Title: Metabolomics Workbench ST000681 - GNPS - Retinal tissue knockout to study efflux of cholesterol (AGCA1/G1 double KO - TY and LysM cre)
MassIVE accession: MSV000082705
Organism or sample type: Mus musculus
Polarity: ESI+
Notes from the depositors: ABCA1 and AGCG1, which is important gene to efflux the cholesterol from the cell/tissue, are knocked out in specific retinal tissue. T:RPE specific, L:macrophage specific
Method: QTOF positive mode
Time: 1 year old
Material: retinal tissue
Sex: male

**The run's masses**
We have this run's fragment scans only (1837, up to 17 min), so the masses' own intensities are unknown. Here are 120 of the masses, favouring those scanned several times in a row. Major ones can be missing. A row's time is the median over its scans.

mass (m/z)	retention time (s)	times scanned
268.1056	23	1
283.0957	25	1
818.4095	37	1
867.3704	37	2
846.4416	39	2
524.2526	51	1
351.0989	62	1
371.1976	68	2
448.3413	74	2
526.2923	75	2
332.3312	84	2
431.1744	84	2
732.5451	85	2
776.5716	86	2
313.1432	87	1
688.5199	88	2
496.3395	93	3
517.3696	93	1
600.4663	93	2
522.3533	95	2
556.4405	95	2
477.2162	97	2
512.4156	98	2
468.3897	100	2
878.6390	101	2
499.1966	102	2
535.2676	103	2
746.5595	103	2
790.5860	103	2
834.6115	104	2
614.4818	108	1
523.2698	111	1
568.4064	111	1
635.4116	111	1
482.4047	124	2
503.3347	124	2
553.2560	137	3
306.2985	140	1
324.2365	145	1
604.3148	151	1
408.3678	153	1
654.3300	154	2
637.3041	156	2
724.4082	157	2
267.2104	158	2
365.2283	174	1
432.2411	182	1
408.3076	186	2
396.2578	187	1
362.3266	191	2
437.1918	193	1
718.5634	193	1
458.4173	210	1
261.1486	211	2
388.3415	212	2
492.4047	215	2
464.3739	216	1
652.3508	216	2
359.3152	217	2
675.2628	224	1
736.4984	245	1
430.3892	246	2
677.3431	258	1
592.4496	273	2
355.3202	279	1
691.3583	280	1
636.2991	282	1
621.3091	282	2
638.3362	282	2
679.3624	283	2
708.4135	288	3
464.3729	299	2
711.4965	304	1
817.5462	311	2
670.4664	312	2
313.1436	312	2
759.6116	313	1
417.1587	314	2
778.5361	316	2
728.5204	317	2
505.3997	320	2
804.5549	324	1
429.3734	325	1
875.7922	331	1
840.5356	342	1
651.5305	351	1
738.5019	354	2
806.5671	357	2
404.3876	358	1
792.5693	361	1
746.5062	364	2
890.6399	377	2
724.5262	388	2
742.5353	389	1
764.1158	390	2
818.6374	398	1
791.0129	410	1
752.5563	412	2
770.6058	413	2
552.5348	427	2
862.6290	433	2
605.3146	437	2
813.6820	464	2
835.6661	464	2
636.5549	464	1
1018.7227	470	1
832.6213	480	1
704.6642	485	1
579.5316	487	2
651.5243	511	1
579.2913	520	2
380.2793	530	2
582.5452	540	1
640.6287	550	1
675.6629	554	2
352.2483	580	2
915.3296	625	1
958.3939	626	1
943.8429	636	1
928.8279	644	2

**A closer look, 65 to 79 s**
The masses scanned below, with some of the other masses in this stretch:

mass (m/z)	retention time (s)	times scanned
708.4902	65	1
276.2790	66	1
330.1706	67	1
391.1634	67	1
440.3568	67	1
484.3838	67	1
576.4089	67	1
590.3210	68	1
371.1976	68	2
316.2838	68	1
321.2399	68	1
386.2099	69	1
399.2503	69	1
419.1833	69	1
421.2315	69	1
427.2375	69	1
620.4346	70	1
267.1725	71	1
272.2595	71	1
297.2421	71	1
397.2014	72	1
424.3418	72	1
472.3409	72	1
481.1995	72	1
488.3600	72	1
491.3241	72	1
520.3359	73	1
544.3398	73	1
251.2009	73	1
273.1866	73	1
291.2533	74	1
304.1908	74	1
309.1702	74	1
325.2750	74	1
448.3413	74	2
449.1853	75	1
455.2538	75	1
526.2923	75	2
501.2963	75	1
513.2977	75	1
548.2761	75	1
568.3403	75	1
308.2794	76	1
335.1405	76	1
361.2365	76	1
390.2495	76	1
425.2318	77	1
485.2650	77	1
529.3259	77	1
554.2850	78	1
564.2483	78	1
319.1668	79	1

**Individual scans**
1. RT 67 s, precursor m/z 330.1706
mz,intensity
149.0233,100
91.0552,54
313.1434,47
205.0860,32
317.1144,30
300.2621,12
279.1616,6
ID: [M+NH4]+ of C19H20O4: Benzyl butyl phthalate, CCCCOC(=O)c1ccccc1C(=O)OCc1ccccc1, or an isomer much like it. (p = 0.97). Likely class: Benzene and substituted derivatives.
Annotated peaks:
m/z 91.0552 C7H7+
m/z 149.0233 C8H5O3+
m/z 205.0860 C12H13O3+
m/z 313.1434 C19H21O4+

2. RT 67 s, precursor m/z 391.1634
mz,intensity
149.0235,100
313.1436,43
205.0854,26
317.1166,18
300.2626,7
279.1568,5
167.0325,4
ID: [M+Na]+ of C21H24N2O4, probably Carmoterol, COc1ccc(CC(C)NCC(O)c2ccc(O)c3[nH]c(=O)ccc23)cc1. (p = 0.71).
Annotated peaks:
m/z 149.0235 C8H5O3+
m/z 167.0325 C6H8NaO4+
Possible structures for C21H24N2O4 [M+Na]+ (probability):
Carmoterol, COc1ccc(CC(C)NCC(O)c2ccc(O)c3[nH]c(=O)ccc23)cc1 (0.71)
something else (0.29)

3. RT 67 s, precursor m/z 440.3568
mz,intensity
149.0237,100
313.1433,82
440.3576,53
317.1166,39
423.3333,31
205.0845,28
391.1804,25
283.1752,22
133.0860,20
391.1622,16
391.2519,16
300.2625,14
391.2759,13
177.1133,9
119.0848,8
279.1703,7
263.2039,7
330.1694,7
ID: C22H50NO7+; most likely C22H46O7 as [M+NH4]+. No structure assigned.

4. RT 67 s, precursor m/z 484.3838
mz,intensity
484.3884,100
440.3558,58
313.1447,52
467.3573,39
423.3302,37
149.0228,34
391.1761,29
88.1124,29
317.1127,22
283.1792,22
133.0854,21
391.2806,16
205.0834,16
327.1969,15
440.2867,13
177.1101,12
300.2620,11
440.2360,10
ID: Losses from the precursor: NH3 to 467.3573. Small ions: 88.1124 C5H14N+. No formula scored well. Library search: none.

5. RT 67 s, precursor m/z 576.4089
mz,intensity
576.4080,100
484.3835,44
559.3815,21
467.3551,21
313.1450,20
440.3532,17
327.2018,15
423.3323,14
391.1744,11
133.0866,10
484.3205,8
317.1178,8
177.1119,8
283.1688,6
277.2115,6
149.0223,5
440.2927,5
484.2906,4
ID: Best ion formula, uncertain: C30H58NO9+. The call may need more than this one scan.

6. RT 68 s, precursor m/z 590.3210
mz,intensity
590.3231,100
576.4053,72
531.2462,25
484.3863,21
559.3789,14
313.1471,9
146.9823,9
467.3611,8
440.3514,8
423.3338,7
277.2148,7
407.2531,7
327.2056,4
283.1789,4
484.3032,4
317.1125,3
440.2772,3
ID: Best ion formula, uncertain: C30H50NNaO7P+. A better scan would help confirm this.

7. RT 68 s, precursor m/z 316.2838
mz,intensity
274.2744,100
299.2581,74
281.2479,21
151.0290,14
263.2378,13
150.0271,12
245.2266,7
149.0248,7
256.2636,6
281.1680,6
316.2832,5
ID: Ion formula C18H38NO3+; adduct and structure open. (p = 1.00). Likely class: Fatty Acyls.
Annotated peaks:
m/z 245.2266 C18H29+
m/z 256.2636 C16H34NO+
m/z 263.2378 C18H31O+
m/z 274.2744 C16H36NO2+
m/z 281.2479 C18H33O2+
m/z 299.2581 C18H35O3+
m/z 316.2832 C18H38NO3+ (precursor)

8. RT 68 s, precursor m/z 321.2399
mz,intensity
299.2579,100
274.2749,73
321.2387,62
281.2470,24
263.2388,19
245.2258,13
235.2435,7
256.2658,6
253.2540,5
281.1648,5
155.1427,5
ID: Ion formula C18H34NaO3+; adduct and structure open. Another ion of the same compound would help confirm this. Much of the strong signal is not assigned to this ion.

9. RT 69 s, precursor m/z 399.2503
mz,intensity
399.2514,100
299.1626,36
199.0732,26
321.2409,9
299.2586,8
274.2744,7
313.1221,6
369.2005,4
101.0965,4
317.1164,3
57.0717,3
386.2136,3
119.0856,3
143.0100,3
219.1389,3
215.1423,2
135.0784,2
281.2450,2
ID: [M+H]+ of C18H39O7P; best candidate, uncertain: Tri(butoxyethyl)phosphate, CCCCOCCOP(=O)(OCCOCCCC)OCCOCCCC. (p = 0.58). Likely class: Organic phosphoric acids and derivatives.
Annotated peaks:
m/z 101.0965 C6H13O+
m/z 119.0856 C9H11+
m/z 143.0100 C2H8O5P+
m/z 199.0732 C6H16O5P+
m/z 215.1423 C15H19O+
m/z 219.1389 C14H19O2+
m/z 299.1626 C12H28O6P+
m/z 299.2586 C18H35O3+
m/z 399.2514 C18H40O7P+ (precursor)
Possible structures for C18H39O7P [M+H]+ (probability):
Tri(butoxyethyl)phosphate, CCCCOCCOP(=O)(OCCOCCCC)OCCOCCCC (0.72)
tris[1-(2-methylpropoxy)ethyl] phosphate, CC(C)COC(C)OP(=O)(OC(C)OCC(C)C)OC(C)OCC(C)C (0.08)
something else (0.20)

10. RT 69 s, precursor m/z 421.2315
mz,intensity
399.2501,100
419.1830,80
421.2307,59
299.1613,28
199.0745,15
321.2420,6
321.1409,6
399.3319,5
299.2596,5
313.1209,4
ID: Appears at about the same time as scan 9, and the two masses fit one molecule, C18H39O7P, as [M+H]+ there and [M+Na]+ here. So this ion is probably C18H39NaO7P+.

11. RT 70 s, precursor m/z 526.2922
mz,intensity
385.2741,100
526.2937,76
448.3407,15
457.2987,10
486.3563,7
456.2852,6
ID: Fragments are those of a lysophosphatidylethanolamine. Mass fits LPE 22:6, C27H44NO7P, as [M+H]+.
Annotated peaks:
m/z 385.2741 C25H37O3+
m/z 456.2852 C24H43NO5P+
m/z 526.2937 C27H45NO7P+ (precursor)

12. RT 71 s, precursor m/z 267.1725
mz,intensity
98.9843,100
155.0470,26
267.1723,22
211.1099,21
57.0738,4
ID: Tributyl phosphate, CCCCOP(=O)(OCCCC)OCCCC; C12H27O4P, [M+H]+. No standard was run. (p = 0.92). Likely class: Organic phosphoric acids and derivatives.
Annotated peaks:
m/z 98.9843 H4O4P+
m/z 155.0470 C4H12O4P+
m/z 211.1099 C8H20O4P+
m/z 267.1723 C12H28O4P+ (precursor)
Possible structures for C12H27O4P [M+H]+ (probability):
Tributyl phosphate, CCCCOP(=O)(OCCCC)OCCCC (0.92)
something else (0.08)

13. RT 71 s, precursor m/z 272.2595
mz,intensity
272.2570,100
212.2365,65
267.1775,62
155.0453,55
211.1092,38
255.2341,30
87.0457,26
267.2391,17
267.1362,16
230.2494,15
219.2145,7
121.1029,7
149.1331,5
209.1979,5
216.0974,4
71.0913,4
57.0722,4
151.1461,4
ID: C16H34NO2+; most likely C16H33NO2 as [M+H]+. No structure assigned.

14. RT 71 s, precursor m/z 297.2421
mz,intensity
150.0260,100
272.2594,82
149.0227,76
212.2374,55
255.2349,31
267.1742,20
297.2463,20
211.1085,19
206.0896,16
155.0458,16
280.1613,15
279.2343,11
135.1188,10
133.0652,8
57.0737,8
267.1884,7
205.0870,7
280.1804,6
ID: Best ion formula, uncertain: C18H33O3+. Much of the strong signal is not assigned to this ion.

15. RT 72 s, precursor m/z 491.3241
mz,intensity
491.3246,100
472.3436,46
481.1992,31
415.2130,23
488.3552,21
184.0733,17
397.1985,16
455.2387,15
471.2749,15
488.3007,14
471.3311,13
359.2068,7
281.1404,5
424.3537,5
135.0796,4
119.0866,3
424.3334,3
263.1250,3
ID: Small ions: 119.0866 C9H11+. No formula scored well. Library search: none.

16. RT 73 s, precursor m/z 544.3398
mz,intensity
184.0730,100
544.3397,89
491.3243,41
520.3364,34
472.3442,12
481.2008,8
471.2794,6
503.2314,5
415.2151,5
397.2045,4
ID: A weak lead: LPC 20:4, C28H50NO7P, [M+H]+. (p = 0.58).
Annotated peaks:
m/z 184.0730 C5H15NO4P+
m/z 544.3397 C28H51NO7P+ (precursor)

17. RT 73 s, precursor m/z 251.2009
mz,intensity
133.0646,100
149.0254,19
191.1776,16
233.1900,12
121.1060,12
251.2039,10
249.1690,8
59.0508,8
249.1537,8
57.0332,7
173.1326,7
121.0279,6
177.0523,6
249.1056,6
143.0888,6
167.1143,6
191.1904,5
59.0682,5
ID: Best ion formula, uncertain: C16H27O2+. (p = 0.86).
Annotated peaks:
m/z 57.0332 C3H5O+
m/z 133.0646 C9H9O+
m/z 173.1326 C13H17+
m/z 233.1900 C16H25O+
m/z 251.2039 C16H27O2+ (precursor)
Possible structures for C16H26O2 [M+H]+ (probability):
Sclareolide, CC1(C)CCCC2(C)C1CCC1(C)OC(=O)CC12 (0.22)
CC1CCC2C(C)(C)CCCC23OC(=O)CC13C (0.04)
CC1CCC2C(C)(C)CCCC23CC(=O)OC13C (0.04)
something else (0.70)

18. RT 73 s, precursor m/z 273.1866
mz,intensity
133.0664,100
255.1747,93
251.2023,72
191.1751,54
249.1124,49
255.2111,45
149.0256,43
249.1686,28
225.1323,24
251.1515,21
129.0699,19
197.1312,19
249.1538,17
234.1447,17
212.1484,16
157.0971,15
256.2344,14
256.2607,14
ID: Small ions: 129.0699 C10H9+. No formula scored well. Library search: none.

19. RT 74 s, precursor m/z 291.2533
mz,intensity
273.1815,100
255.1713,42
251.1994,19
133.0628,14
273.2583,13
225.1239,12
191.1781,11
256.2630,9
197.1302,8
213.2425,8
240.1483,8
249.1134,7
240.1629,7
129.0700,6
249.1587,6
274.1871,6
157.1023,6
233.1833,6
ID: No formula scored well. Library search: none.

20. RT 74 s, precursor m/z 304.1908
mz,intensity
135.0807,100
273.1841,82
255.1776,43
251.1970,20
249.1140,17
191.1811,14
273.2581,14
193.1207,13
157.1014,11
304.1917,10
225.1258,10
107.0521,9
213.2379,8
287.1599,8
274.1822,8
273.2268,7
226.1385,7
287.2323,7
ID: Best ion formula, uncertain: C18H26NO3+.

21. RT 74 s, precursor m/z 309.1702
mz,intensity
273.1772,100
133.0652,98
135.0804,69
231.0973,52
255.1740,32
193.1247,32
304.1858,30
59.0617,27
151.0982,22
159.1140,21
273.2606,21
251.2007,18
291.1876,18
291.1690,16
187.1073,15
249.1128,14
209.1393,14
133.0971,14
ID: Small ions: 133.0971 C5H13N2O2+, 59.0617 C2H7N2+. No formula scored well. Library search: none.

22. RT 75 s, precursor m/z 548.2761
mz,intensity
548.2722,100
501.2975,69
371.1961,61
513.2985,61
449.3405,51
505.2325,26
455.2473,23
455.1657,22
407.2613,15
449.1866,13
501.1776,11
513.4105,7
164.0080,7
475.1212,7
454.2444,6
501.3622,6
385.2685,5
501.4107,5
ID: Comes out with scan 11, and together they fit one molecule, C27H44NO7P, as [M+H]+ there and [M+Na]+ here. The ion is then C27H44NNaO7P+.

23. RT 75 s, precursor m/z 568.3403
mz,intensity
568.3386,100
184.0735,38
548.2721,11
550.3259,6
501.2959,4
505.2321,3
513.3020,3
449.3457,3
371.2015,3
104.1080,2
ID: lysophosphatidylcholine; LPC 22:6; C30H50NO7P; [M+H]+.
Annotated peaks:
m/z 104.1080 C5H14NO+
m/z 184.0735 C5H15NO4P+
m/z 371.2015 C19H32O5P+
m/z 501.2959 C26H46O7P+
m/z 568.3386 C30H51NO7P+ (precursor)

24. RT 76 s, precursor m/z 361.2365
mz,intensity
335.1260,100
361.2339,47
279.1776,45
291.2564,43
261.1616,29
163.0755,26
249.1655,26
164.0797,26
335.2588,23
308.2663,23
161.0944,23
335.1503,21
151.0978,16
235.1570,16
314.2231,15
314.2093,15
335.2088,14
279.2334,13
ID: Best ion formula, uncertain: C22H33O4+. Much of the strong signal is not assigned to this ion.

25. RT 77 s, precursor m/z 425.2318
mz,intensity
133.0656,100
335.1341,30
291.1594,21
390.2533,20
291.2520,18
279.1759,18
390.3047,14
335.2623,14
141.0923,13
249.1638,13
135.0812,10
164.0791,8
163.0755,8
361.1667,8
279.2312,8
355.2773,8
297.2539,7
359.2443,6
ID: Losses from the precursor: C6H10O4 to 279.1759. Small ions: 141.0923 C8H13O2+. No formula scored well. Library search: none.

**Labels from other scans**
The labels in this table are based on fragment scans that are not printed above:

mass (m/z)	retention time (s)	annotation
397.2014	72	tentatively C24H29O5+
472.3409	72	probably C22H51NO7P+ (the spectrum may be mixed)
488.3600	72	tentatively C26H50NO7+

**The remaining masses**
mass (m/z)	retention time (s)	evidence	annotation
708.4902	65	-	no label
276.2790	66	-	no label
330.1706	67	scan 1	Benzyl butyl phthalate or an isomer, C19H20O4 [M+NH4]+, usually a lab contaminant
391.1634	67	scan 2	likely Carmoterol, C21H24N2O4 [M+Na]+
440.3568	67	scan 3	probably C22H46O7 [M+NH4]+
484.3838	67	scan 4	no label
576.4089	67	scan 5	tentatively C30H58NO9+
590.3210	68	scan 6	tentatively C30H50NNaO7P+
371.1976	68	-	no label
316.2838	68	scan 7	C18H38NO3+
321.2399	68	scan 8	probably C18H34NaO3+ (the spectrum may be mixed)
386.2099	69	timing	probably [M+NH4]+ of the molecule that gives 391.1634 (likely Carmoterol)
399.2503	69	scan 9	tentatively Tri(butoxyethyl)phosphate, C18H39O7P [M+H]+, usually a lab contaminant
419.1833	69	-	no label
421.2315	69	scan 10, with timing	probably [M+Na]+ of the molecule that gives 399.2503 (tentatively Tri(butoxyethyl)phosphate), usually a lab contaminant
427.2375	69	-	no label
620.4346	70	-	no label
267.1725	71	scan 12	Tributyl phosphate, C12H27O4P [M+H]+, usually a lab contaminant
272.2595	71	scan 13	probably C16H33NO2 [M+H]+
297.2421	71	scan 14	tentatively C18H33O3+ (the spectrum may be mixed)
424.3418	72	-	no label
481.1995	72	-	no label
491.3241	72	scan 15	no label
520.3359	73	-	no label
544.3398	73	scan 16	tentatively LPC 20:4, C28H50NO7P [M+H]+
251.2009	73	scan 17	tentatively C16H27O2+
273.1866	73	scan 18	no label
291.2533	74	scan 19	no label
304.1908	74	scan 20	tentatively C18H26NO3+
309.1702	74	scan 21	no label
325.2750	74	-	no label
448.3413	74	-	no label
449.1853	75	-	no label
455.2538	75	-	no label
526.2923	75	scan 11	LPE 22:6, C27H44NO7P [M+H]+
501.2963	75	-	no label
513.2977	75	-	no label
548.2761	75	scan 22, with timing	probably [M+Na]+ of the molecule that gives 526.2923 (LPE 22:6)
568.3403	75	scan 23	LPC 22:6, C30H50NO7P [M+H]+
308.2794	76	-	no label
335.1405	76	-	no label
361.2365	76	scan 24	tentatively C22H33O4+ (the spectrum may be mixed)
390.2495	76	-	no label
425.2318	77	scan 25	no label
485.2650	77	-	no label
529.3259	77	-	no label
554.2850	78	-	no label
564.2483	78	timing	probably [M+K]+ of the molecule that gives 526.2923 (LPE 22:6)
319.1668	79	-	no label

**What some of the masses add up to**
- At 67 s, 2 masses probably come from one molecule, likely Carmoterol (C21H24N2O4): 391.1634 [M+Na]+ and 386.2099 [M+NH4]+.
- At 69 s, 2 masses probably come from one molecule, tentatively Tri(butoxyethyl)phosphate (C18H39O7P), usually a lab contaminant: 399.2503 [M+H]+ and 421.2315 [M+Na]+.
- At 75 s, 3 masses probably come from one molecule, LPE 22:6 (C27H44NO7P): 526.2923 [M+H]+, 548.2761 [M+Na]+ and 564.2483 [M+K]+.